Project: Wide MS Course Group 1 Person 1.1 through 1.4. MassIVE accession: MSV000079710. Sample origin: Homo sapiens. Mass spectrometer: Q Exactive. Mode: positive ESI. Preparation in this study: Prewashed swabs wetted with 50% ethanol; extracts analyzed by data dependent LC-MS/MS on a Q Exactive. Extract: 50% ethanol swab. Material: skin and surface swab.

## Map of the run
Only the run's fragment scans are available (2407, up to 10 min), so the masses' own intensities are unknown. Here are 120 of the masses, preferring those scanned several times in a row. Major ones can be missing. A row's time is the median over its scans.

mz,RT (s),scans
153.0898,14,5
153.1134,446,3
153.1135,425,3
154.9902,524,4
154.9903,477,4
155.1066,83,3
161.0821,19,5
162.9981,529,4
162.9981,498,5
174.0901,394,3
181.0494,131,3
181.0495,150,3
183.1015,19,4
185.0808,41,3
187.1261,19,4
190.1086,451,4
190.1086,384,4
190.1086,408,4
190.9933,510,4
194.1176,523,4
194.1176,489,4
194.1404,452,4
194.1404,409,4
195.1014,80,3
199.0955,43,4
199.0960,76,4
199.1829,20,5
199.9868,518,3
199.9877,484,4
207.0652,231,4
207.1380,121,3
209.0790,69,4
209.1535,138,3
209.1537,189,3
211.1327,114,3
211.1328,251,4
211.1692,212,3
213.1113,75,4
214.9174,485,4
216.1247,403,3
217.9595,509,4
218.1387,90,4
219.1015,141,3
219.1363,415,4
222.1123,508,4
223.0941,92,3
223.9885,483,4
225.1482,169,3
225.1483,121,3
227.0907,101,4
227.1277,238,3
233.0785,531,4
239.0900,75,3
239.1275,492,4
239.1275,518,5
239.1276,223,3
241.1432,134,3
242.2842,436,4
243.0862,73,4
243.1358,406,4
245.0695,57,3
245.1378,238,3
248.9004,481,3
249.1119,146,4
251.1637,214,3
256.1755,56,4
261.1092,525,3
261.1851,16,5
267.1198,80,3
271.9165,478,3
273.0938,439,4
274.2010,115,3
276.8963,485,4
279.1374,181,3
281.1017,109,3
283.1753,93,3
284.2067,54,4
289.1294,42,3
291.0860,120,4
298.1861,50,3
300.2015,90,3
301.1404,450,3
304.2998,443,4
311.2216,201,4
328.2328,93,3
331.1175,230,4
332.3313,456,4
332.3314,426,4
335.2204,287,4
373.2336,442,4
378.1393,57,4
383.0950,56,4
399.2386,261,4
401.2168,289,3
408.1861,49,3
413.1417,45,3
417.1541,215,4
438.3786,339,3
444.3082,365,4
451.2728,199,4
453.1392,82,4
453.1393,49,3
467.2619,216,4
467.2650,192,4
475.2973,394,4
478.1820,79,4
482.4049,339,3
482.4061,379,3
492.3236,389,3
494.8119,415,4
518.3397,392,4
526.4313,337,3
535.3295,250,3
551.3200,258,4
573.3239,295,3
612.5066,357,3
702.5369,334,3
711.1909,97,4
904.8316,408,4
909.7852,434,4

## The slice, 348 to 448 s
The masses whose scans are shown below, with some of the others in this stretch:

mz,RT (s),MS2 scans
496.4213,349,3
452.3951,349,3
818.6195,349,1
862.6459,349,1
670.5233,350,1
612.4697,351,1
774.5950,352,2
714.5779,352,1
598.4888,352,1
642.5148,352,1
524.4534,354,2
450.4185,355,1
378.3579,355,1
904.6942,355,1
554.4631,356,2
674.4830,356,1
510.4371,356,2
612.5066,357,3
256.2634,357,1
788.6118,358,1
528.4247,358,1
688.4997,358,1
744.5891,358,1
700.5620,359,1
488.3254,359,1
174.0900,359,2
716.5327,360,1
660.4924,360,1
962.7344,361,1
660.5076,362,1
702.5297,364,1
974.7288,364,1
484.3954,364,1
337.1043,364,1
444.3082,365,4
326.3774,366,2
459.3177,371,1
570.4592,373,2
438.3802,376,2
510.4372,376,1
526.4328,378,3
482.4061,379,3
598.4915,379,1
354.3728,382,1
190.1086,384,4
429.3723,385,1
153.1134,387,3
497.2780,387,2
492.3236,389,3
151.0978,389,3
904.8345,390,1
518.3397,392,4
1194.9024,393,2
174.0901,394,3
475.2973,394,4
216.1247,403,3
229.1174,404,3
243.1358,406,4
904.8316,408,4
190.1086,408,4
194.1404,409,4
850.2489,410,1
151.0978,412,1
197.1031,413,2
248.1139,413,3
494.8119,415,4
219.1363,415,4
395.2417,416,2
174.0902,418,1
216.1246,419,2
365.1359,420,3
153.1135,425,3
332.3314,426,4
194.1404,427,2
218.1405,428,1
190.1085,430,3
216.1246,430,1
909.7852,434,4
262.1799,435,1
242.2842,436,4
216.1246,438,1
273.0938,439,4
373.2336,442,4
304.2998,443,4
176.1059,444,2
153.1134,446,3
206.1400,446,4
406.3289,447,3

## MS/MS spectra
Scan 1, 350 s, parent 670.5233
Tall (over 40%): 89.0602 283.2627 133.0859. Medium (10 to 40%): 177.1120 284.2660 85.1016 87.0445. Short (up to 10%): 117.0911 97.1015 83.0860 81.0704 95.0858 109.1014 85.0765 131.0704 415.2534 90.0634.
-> Fragments with one fitting formula: 133.0859 C6H13O3+, 117.0911 C6H13O2+, 97.1015 C7H13+, 95.0858 C7H11+, 89.0602 C4H9O2+, 87.0445 C4H7O2+, 85.1016 C6H13+, 83.0860 C6H11+, 81.0704 C6H9+. Commonly read as 133.0859 (polyethylene glycol unit), 89.0602 (polyethylene glycol unit), though other structures fit. Ranked ion formulas (unconfirmed): C38H72NO8+, score 0.39. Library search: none.

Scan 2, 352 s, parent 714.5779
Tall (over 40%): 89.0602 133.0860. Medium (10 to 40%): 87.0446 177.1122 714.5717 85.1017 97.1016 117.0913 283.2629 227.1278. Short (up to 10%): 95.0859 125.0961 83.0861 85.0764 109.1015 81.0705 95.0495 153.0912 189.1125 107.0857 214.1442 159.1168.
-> Fragments with one fitting formula: 159.1168 C12H15+, 153.0912 C9H13O2+, 133.0860 C6H13O3+, 117.0913 C6H13O2+, 109.1015 C8H13+, 107.0857 C8H11+, 97.1016 C7H13+, 95.0859 C7H11+, 95.0495 C6H7O+, 89.0602 C4H9O2+, 87.0446 C4H7O2+, 85.1017 C6H13+, 85.0764 C4H9N2+. Commonly read as 133.0860 (polyethylene glycol unit), 89.0602 (polyethylene glycol unit), though other structures fit. Formula: undetermined. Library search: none.

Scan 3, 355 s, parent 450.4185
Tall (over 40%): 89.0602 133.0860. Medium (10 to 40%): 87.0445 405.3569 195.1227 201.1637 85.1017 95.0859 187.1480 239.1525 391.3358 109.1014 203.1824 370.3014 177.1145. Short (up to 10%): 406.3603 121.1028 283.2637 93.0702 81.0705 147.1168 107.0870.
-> Fragments with one fitting formula: 147.1168 C11H15+, 133.0860 C6H13O3+, 109.1014 C8H13+, 95.0859 C7H11+, 93.0702 C7H9+, 89.0602 C4H9O2+, 87.0445 C4H7O2+, 85.1017 C6H13+. Commonly read as 133.0860 (polyethylene glycol unit), 89.0602 (polyethylene glycol unit), though other structures fit. Formula: undetermined. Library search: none.

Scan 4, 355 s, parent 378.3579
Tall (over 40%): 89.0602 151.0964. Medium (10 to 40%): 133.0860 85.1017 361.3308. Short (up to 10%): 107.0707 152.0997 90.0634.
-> Tentatively 2-[2-(2-pentadecoxyethoxy)ethoxy]ethanol, CCCCCCCCCCCCCCCOCCOCCOCCO or a related isomer (C21H44O4, [M+NH4]+). (p = 0.66). Class: Organooxygen compounds.
Peak formulas, by exact mass:
- 85.1017: C6H13+
- 107.0707: C4H11O3+
- 151.0964: C6H15O4+
- 361.3308: C21H45O4+ loss of NH3

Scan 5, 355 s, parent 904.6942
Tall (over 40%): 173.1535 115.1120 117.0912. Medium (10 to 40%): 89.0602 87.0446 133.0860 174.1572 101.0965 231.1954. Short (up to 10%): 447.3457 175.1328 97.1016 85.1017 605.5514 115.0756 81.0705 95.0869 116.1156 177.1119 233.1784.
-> Ion formula probably C46H98NO15+. (p = 0.66).
Peak formulas, by exact mass:
- 81.0705: C6H9+
- 85.1017: C6H13+
- 87.0446: C4H7O2+
- 89.0602: C4H9O2+
- 97.1016: C7H13+
- 101.0965: C6H13O+
- 115.0756: C6H11O2+
- 115.1120: C7H15O+
- 117.0912: C6H13O2+
- 133.0860: C6H13O3+
- 173.1535: C10H21O2+
- 175.1328: C9H19O3+
- 177.1119: C8H17O4+
- 231.1954: C13H27O3+
- 447.3457: C28H47O4+
Ranked candidates for C46H94O15 [M+NH4]+:
- CCCCOCC(C)OCC(C)OCC(C)OCC(C)OCC(C)OCC(C)OCC(C)OCC(C)OCC(C)OCC(C)OCC(C)OCC(C)OCC(C)OCC(C)O 43%
- CCCCOC(C)COC(C)COC(C)COC(C)COC(C)COC(C)COC(C)COC(C)COC(C)COC(C)COC(C)COC(C)COC(C)COC(C)CO 9%
- something else 48%

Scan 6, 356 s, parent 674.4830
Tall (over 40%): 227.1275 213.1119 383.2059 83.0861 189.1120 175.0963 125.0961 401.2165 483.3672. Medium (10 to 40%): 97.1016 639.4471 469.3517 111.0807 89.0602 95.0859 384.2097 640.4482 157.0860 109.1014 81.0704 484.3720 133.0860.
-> Ion formula probably C36H68NO10+.
Peak formulas, by exact mass:
- 81.0704: C6H9+
- 83.0861: C6H11+
- 95.0859: C7H11+
- 97.1016: C7H13+
- 109.1014: C8H13+
- 111.0807: C7H11O+
- 157.0860: C8H13O3+
- 175.0963: C8H15O4+
- 189.1120: C9H17O4+
- 213.1119: C11H17O4+
- 227.1275: C12H19O4+
- 401.2165: C20H33O8+
- 469.3517: C27H49O6+
- 483.3672: C28H51O6+ loss of C8H17NO4
- 639.4471: C36H63O9+ loss of H2O + NH3

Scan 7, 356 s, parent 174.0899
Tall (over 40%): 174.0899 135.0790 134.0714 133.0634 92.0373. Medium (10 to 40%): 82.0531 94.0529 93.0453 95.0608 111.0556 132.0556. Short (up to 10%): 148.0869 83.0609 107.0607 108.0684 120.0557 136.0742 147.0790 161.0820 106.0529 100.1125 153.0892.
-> Fragments with one fitting formula: 161.0820 C8H9N4+, 134.0714 C7H8N3+, 132.0556 C7H6N3+, 120.0557 C6H6N3+, 107.0607 C6H7N2+, 95.0608 C5H7N2+. Formula: undetermined. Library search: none.

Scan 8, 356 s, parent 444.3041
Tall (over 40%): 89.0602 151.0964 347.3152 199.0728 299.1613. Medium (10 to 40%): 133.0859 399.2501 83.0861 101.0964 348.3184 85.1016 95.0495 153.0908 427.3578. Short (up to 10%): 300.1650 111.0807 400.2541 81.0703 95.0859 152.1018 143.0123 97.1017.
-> Fragments with one fitting formula: 151.0964 C6H15O4+, 133.0859 C6H13O3+, 111.0807 C7H11O+, 101.0964 C6H13O+, 97.1017 C7H13+, 95.0859 C7H11+, 95.0495 C6H7O+, 89.0602 C4H9O2+, 85.1016 C6H13+, 83.0861 C6H11+, 81.0703 C6H9+. Commonly read as 133.0859 (polyethylene glycol unit), 89.0602 (polyethylene glycol unit), though other structures fit. Formula: undetermined. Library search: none.

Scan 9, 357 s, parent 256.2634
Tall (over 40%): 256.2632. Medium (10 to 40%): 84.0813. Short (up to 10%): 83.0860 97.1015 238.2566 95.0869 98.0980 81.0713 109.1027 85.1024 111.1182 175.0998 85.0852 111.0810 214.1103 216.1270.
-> Composition C16H34NO+; not identified further. A better scan would help confirm this. (p = 0.95).
Peak formulas, by exact mass:
- 83.0860: C6H11+ loss of C10H23NO
- 84.0813: C5H10N+ loss of C11H24O
- 97.1015: C7H13+ loss of C9H21NO
- 111.0810: C7H11O+
- 256.2632: C16H34NO+ (precursor)

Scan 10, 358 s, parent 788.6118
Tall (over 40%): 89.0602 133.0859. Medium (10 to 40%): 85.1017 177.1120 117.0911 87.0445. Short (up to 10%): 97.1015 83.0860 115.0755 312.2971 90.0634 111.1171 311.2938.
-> Tentatively CCCCCCCCCCCCCCCCOCCOCCOCCOCCOCCOCCOCCOCCOCCOCCOCCOCCO or a related isomer (C40H82O13, [M+NH4]+). (p = 0.52).
Peak formulas, by exact mass:
- 83.0860: C6H11+
- 85.1017: C6H13+
- 87.0445: C4H7O2+
- 89.0602: C4H9O2+
- 97.1015: C7H13+
- 111.1171: C8H15+
- 115.0755: C6H11O2+
- 117.0911: C6H13O2+
- 133.0859: C6H13O3+
- 177.1120: C8H17O4+
- 311.2938: C20H39O2+
Ranked candidates for C40H82O13 [M+NH4]+:
- CCCCCCCCCCCCCCCCOCCOCCOCCOCCOCCOCCOCCOCCOCCOCCOCCOCCO 38%
- CCCCCCCCC(CCCCCC)COCCOCCOCCOCCOCCOCCOCCOCCOCCOCCOCCOCCO 5%
- CCCCCCCCCCCCC(CC)COCCOCCOCCOCCOCCOCCOCCOCCOCCOCCOCCOCCO 4%
- something else 53%

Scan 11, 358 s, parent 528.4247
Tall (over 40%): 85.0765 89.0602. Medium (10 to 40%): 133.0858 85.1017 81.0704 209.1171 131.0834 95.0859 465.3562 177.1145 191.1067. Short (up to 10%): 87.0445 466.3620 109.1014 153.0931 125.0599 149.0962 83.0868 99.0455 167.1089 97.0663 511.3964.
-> Fragments with one fitting formula: 149.0962 C10H13O+, 133.0858 C6H13O3+, 125.0599 C7H9O2+, 109.1014 C8H13+, 95.0859 C7H11+, 89.0602 C4H9O2+, 87.0445 C4H7O2+, 85.1017 C6H13+, 85.0765 C4H9N2+, 81.0704 C6H9+. Commonly read as 133.0858 (polyethylene glycol unit), 89.0602 (polyethylene glycol unit), though other structures fit. Formula: undetermined. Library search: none.

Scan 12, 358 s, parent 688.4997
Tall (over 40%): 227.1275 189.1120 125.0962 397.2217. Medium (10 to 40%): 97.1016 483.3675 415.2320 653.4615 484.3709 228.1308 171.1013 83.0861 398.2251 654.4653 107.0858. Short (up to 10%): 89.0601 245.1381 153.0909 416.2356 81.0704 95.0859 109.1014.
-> Ion formula probably C37H70NO10+.
Peak formulas, by exact mass:
- 81.0704: C6H9+
- 83.0861: C6H11+
- 95.0859: C7H11+
- 97.1016: C7H13+
- 107.0858: C8H11+
- 109.1014: C8H13+
- 153.0909: C9H13O2+
- 171.1013: C9H15O3+
- 189.1120: C9H17O4+
- 227.1275: C12H19O4+
- 245.1381: C12H21O5+
- 415.2320: C21H35O8+
- 483.3675: C28H51O6+
- 653.4615: C37H65O9+ loss of H2O + NH3

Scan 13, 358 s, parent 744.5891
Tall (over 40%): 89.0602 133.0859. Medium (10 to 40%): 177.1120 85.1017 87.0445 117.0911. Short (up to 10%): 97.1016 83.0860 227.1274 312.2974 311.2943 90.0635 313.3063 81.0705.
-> Fragments with one fitting formula: 133.0859 C6H13O3+, 117.0911 C6H13O2+, 97.1016 C7H13+, 89.0602 C4H9O2+, 87.0445 C4H7O2+, 85.1017 C6H13+, 83.0860 C6H11+. Commonly read as 133.0859 (polyethylene glycol unit), 89.0602 (polyethylene glycol unit), though other structures fit. Formula: undetermined. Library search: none.

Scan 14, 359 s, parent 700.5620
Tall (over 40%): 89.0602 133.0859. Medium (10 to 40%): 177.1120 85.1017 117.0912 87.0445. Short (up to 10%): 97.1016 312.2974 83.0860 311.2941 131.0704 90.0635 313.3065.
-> Fragments with one fitting formula: 133.0859 C6H13O3+, 131.0704 C6H11O3+, 117.0912 C6H13O2+, 97.1016 C7H13+, 89.0602 C4H9O2+, 87.0445 C4H7O2+, 85.1017 C6H13+, 83.0860 C6H11+. Commonly read as 133.0859 (polyethylene glycol unit), 89.0602 (polyethylene glycol unit), though other structures fit. Formula: undetermined. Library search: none.

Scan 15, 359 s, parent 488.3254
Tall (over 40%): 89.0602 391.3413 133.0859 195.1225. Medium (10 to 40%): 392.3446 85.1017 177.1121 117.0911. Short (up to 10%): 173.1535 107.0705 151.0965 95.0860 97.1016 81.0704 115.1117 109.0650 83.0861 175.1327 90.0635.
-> Likely CCCCCCCCCCCCCCOCCOCCOCCOCCOS(=O)(=O)O or a close isomer (C22H46O8S, [M+NH4]+). (p = 0.72).
Peak formulas, by exact mass:
- 81.0704: C6H9+
- 83.0861: C6H11+
- 85.1017: C6H13+
- 89.0602: C4H9O2+
- 95.0860: C7H11+
- 97.1016: C7H13+
- 107.0705: C4H11O3+
- 109.0650: C7H9O+
- 115.1117: C7H15O+
- 117.0911: C6H13O2+
- 133.0859: C6H13O3+
- 151.0965: C6H15O4+
- 173.1535: C10H21O2+
- 175.1327: C9H19O3+
- 177.1121: C8H17O4+
- 195.1225: C8H19O5+
- 391.3413: C22H47O5+ loss of H3NO3S

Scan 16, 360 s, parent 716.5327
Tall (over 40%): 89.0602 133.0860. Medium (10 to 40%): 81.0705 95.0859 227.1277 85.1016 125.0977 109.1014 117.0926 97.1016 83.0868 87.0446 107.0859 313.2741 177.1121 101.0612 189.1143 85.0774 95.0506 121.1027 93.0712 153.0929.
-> Fragments with one fitting formula: 133.0860 C6H13O3+, 109.1014 C8H13+, 107.0859 C8H11+, 97.1016 C7H13+, 95.0859 C7H11+, 89.0602 C4H9O2+, 87.0446 C4H7O2+, 85.1016 C6H13+. Commonly read as 133.0860 (polyethylene glycol unit), 89.0602 (polyethylene glycol unit), though other structures fit. Ranked ion formulas (unconfirmed): C39H74NO10+, score 0.09. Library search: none.

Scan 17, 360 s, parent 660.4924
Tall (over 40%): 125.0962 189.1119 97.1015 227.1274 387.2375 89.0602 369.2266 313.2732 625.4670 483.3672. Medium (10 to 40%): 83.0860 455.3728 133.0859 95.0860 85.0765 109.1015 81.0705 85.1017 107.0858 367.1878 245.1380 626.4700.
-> Fragments with one fitting formula: 133.0859 C6H13O3+, 109.1015 C8H13+, 107.0858 C8H11+, 97.1015 C7H13+, 95.0860 C7H11+, 89.0602 C4H9O2+, 85.1017 C6H13+, 85.0765 C4H9N2+, 83.0860 C6H11+. Commonly read as 133.0859 (polyethylene glycol unit), 89.0602 (polyethylene glycol unit), though other structures fit. Formula: undetermined. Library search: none.

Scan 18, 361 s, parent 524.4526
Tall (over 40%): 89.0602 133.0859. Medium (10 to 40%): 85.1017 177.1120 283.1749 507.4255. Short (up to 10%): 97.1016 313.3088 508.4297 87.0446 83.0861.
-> Tentatively CCCCCCCCCCCCCCCCOCCOCCOCCOCCOCCOCCO or a related isomer (C28H58O7, [M+NH4]+). (p = 0.52).
Peak formulas, by exact mass:
- 83.0861: C6H11+
- 85.1017: C6H13+
- 87.0446: C4H7O2+
- 97.1016: C7H13+
- 283.1749: C12H27O7+
- 507.4255: C28H59O7+ loss of NH3
Ranked candidates for C28H58O7 [M+NH4]+:
- CCCCCCCCCCCCCCCCOCCOCCOCCOCCOCCOCCO 49%
- something else 51%

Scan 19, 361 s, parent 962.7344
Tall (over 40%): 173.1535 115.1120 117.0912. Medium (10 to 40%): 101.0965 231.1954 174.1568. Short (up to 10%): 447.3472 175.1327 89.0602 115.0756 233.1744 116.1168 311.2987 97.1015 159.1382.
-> Ion formula probably C49H104NO16+. (p = 0.50).
Peak formulas, by exact mass:
- 89.0602: C4H9O2+
- 97.1015: C7H13+
- 101.0965: C6H13O+
- 115.0756: C6H11O2+
- 115.1120: C7H15O+
- 117.0912: C6H13O2+
- 159.1382: C9H19O2+
- 173.1535: C10H21O2+
- 175.1327: C9H19O3+
- 231.1954: C13H27O3+
- 233.1744: C12H25O4+
- 447.3472: C28H47O4+
Ranked candidates for C49H100O16 [M+NH4]+:
- CCCCOCC(C)OCC(C)OCC(C)OCC(C)OCC(C)OCC(C)OCC(C)OCC(C)OCC(C)OCC(C)OCC(C)OCC(C)OCC(C)OCC(C)OCC(C)O (in silico) 13%
- something else 87%

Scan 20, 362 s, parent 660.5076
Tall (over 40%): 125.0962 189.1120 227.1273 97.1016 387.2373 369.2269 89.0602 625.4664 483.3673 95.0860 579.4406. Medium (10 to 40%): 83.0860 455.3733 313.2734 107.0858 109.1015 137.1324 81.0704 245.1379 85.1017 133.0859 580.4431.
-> Fragments with one fitting formula: 137.1324 C10H17+, 133.0859 C6H13O3+, 109.1015 C8H13+, 107.0858 C8H11+, 97.1016 C7H13+, 95.0860 C7H11+, 89.0602 C4H9O2+, 85.1017 C6H13+, 83.0860 C6H11+, 81.0704 C6H9+. Commonly read as 133.0859 (polyethylene glycol unit), 89.0602 (polyethylene glycol unit), though other structures fit. Formula: undetermined. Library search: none.

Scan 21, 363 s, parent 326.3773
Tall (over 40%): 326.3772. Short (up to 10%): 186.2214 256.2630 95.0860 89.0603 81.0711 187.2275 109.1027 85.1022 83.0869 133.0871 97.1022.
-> Tentatively Didecyl-dimethylammonium, CCCCCCCCCC[N+](C)(C)CCCCCCCCCC or a related isomer (C22H48N, [M]+).

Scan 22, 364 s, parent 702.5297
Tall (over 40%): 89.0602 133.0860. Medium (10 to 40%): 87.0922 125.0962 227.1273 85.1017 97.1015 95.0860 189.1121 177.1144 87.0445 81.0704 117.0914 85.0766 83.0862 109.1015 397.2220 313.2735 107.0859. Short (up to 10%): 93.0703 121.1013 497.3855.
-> Fragments with one fitting formula: 133.0860 C6H13O3+, 121.1013 C9H13+, 117.0914 C6H13O2+, 109.1015 C8H13+, 107.0859 C8H11+, 97.1015 C7H13+, 95.0860 C7H11+, 93.0703 C7H9+, 89.0602 C4H9O2+, 87.0922 C4H11N2+, 87.0445 C4H7O2+, 85.1017 C6H13+, 85.0766 C4H9N2+, 81.0704 C6H9+. Commonly read as 133.0860 (polyethylene glycol unit), 89.0602 (polyethylene glycol unit), though other structures fit. Formula: undetermined. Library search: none.

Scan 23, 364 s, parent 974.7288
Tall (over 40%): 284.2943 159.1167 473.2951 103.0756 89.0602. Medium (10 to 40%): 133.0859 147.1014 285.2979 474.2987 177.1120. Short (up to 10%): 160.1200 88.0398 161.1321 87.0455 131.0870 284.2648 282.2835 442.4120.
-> Fragments with one fitting formula: 161.1321 C12H17+, 159.1167 C12H15+, 147.1014 C7H15O3+, 133.0859 C6H13O3+, 103.0756 C5H11O2+, 89.0602 C4H9O2+, 88.0398 C3H6NO2+. Commonly read as 133.0859 (polyethylene glycol unit), 89.0602 (polyethylene glycol unit), though other structures fit. Formula: undetermined. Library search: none.

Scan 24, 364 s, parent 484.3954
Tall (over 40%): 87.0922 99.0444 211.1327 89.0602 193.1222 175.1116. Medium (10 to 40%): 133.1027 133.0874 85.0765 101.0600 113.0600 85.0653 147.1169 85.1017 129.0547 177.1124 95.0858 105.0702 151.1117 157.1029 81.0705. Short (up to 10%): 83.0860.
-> Fragments with one fitting formula: 151.1117 C10H15O+, 147.1169 C11H15+, 129.0547 C6H9O3+, 113.0600 C6H9O2+, 105.0702 C8H9+, 101.0600 C5H9O2+, 99.0444 C5H7O2+, 95.0858 C7H11+, 89.0602 C4H9O2+, 87.0922 C4H11N2+, 85.1017 C6H13+, 85.0765 C4H9N2+, 85.0653 C5H9O+, 83.0860 C6H11+. Commonly read as 89.0602 (polyethylene glycol unit), though other structures fit. Formula: undetermined. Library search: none.

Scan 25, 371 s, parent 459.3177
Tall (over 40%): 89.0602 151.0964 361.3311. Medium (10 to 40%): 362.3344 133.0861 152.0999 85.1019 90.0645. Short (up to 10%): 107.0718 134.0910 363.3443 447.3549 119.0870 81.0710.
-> Ion formula probably C21H48NO7S+. What was isolated is the M+1 isotope of that ion. (p = 0.73)

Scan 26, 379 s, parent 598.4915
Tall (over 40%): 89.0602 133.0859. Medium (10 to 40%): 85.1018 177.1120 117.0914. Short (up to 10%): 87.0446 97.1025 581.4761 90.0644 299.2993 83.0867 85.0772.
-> Tentatively CCCCCCCCCCCCCCCOCCOCCOCCOCCOCCOCCOCCOCCO or a related isomer (C31H64O9, [M+NH4]+). (p = 0.66). Class: Organooxygen compounds.
Peak formulas, by exact mass:
- 85.1018: C6H13+
- 87.0446: C4H7O2+
- 117.0914: C6H13O2+

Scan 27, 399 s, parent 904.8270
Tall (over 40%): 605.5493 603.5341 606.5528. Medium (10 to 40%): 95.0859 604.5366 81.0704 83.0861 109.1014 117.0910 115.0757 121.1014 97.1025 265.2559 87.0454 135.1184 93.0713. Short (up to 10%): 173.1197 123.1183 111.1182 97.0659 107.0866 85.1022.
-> Fragments with one fitting formula: 121.1014 C9H13+, 117.0910 C6H13O2+, 115.0757 C6H11O2+, 109.1014 C8H13+, 95.0859 C7H11+, 81.0704 C6H9+. Formula: undetermined. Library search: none.

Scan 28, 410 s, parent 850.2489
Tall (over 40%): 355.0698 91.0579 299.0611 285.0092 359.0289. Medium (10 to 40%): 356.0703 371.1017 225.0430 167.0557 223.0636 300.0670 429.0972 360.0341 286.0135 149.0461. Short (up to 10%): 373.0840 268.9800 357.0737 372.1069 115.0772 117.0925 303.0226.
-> Likely siloxane background ion. (p = 0.95)

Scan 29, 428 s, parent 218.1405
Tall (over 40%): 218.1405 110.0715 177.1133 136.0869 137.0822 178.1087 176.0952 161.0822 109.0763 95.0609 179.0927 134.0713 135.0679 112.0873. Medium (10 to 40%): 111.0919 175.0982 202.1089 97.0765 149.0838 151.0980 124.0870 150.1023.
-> Ion formula probably C11H16N5+. This ion alone may not settle the call. (p = 0.80).
Peak formulas, by exact mass:
- 95.0609: C5H7N2+ loss of C6H9N3
- 97.0765: C5H9N2+ loss of C6H7N3
- 109.0763: C6H9N2+ loss of C5H7N3
- 110.0715: C5H8N3+ loss of C6H8N2
- 111.0919: C6H11N2+ loss of C5H5N3
- 112.0873: C5H10N3+ loss of C6H6N2
- 124.0870: C6H10N3+ loss of C5H6N2
- 134.0713: C7H8N3+ loss of C4H8N2
- 136.0869: C7H10N3+ loss of C4H6N2
- 137.0822: C6H9N4+ loss of C5H7N
- 150.1023: C8H12N3+ loss of C3H4N2
- 151.0980: C7H11N4+ loss of C4H5N
- 161.0822: C8H9N4+ loss of C3H7N
- 175.0982: C9H11N4+ loss of C2H5N
- 178.1087: C8H12N5+ loss of C3H4
- 202.1089: C10H12N5+ loss of CH4
- 218.1405: C11H16N5+ (precursor)

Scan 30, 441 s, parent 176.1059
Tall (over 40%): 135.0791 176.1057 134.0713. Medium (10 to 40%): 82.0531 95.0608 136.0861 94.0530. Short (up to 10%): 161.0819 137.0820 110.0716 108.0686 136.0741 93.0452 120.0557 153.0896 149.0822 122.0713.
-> Fragments with one fitting formula: 161.0819 C8H9N4+, 137.0820 C6H9N4+, 134.0713 C7H8N3+, 120.0557 C6H6N3+, 110.0716 C5H8N3+. Formula: undetermined. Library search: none.

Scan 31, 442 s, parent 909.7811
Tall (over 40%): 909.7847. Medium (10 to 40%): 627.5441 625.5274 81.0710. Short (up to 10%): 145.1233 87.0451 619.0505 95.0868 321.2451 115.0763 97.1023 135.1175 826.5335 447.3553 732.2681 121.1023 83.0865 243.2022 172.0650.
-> Ion formula probably C57H104NaO6+. What was isolated is the M+2 isotope of that ion.

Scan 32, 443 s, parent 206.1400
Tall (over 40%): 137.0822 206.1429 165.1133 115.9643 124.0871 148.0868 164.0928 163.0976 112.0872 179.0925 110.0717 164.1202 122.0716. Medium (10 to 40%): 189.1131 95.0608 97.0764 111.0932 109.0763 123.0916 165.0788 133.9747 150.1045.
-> Mass differences fit NH3 to 189.1131, C3H6 to 164.0928. Fragments with one fitting formula: 165.1133 C8H13N4+, 164.0928 C7H10N5+, 163.0976 C8H11N4+, 148.0868 C8H10N3+, 137.0822 C6H9N4+, 124.0871 C6H10N3+, 122.0716 C6H8N3+, 112.0872 C5H10N3+, 110.0717 C5H8N3+, 109.0763 C6H9N2+, 97.0764 C5H9N2+, 95.0608 C5H7N2+. Commonly read as 110.0717 (histidine immonium), though other structures fit. Formula: undetermined. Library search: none.

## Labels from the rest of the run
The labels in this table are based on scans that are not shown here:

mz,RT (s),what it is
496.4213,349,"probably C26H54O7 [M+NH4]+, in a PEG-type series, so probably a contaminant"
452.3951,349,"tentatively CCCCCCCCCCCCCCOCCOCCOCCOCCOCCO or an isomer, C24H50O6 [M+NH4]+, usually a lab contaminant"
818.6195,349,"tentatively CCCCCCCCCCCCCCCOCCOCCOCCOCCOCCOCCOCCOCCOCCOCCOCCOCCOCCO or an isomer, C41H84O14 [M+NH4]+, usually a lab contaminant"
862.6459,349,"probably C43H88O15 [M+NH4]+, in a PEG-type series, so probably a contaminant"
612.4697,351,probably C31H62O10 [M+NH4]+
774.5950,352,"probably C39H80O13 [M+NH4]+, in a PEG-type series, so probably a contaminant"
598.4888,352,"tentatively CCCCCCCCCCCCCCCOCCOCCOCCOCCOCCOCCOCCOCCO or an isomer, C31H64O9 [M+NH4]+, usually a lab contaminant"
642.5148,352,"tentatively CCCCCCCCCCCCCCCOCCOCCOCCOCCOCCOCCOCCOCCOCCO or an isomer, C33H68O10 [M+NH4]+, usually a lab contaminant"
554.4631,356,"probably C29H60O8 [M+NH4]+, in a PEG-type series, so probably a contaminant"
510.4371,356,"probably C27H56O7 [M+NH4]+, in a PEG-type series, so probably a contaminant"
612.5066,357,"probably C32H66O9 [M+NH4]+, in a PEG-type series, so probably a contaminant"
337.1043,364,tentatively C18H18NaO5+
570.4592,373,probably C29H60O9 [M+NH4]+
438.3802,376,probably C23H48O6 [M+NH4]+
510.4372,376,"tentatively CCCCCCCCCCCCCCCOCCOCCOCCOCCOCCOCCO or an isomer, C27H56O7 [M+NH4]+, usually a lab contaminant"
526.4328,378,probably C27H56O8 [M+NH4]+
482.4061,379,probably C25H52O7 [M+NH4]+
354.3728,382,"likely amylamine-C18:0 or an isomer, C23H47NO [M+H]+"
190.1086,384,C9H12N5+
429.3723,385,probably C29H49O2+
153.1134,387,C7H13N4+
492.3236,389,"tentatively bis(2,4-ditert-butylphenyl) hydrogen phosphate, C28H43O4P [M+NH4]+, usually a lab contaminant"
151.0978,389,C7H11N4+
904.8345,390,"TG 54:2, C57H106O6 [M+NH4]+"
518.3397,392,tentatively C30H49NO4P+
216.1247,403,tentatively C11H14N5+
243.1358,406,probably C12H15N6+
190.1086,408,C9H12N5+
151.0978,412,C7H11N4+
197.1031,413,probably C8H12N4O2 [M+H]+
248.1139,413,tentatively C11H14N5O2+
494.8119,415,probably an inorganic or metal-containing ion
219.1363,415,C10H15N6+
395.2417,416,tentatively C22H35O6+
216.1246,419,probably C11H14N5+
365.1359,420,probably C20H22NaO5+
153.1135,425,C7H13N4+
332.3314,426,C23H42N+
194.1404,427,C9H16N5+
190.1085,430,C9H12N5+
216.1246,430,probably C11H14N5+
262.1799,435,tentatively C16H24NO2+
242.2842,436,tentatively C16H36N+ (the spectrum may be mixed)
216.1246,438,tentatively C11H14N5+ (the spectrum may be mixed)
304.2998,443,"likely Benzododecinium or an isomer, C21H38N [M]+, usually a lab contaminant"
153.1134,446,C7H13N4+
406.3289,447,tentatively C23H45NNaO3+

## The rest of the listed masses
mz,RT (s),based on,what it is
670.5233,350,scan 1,no label
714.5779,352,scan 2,no label
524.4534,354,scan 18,"tentatively CCCCCCCCCCCCCCCCOCCOCCOCCOCCOCCOCCO or an isomer, C28H58O7 [M+NH4]+, usually a lab contaminant"
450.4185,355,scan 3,no label
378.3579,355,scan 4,"tentatively 2-[2-(2-pentadecoxyethoxy)ethoxy]ethanol or an isomer, C21H44O4 [M+NH4]+, usually a lab contaminant"
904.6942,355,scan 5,tentatively C46H98NO15+
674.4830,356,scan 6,tentatively C36H68NO10+
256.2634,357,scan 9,probably C16H34NO+
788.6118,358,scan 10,"tentatively CCCCCCCCCCCCCCCCOCCOCCOCCOCCOCCOCCOCCOCCOCCOCCOCCOCCO or an isomer, C40H82O13 [M+NH4]+, usually a lab contaminant"
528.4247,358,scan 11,no label
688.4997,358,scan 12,tentatively C37H70NO10+
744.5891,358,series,"likely a PEG-type polymer or detergent, one of a series 44.026 Da apart in neutral mass"
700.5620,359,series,"likely a PEG-type polymer or detergent, one of a series 44.026 Da apart in neutral mass"
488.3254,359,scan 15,"likely CCCCCCCCCCCCCCOCCOCCOCCOCCOS(=O)(=O)O or an isomer, C22H46O8S [M+NH4]+, usually a lab contaminant"
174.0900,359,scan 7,no label
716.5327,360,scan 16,no label
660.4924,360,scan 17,no label
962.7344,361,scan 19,tentatively C49H104NO16+
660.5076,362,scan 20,no label
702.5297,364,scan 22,no label
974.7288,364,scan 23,no label
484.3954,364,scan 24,no label
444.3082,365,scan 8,no label
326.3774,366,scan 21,"tentatively Didecyl-dimethylammonium or an isomer, C22H48N [M]+, usually a lab contaminant"
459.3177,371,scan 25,perhaps an isotope peak of C21H48NO7S+
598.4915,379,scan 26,"tentatively CCCCCCCCCCCCCCCOCCOCCOCCOCCOCCOCCOCCOCCO or an isomer, C31H64O9 [M+NH4]+, usually a lab contaminant"
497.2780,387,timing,"probably [M+Na]+ of the molecule that gives 492.3236 (C28H43O4P), usually a lab contaminant"
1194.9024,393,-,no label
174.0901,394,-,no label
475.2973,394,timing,"probably [M+H]+ of the molecule that gives 492.3236 (C28H43O4P), usually a lab contaminant"
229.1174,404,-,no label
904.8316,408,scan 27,no label
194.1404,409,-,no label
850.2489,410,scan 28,probably a siloxane background ion
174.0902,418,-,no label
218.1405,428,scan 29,tentatively C11H16N5+
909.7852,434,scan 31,perhaps an isotope peak of C57H104NaO6+
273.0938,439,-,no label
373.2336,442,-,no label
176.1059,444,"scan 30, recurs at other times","no label (perhaps background, or a peak's tail)"
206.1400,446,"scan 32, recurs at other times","no label (perhaps background, or a peak's tail)"

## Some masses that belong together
- At 389 s, 3 masses probably come from one molecule, tentatively bis(2,4-ditert-butylphenyl) hydrogen phosphate (C28H43O4P), usually a lab contaminant: 492.3236 [M+NH4]+, 475.2973 [M+H]+ and 497.2780 [M+Na]+.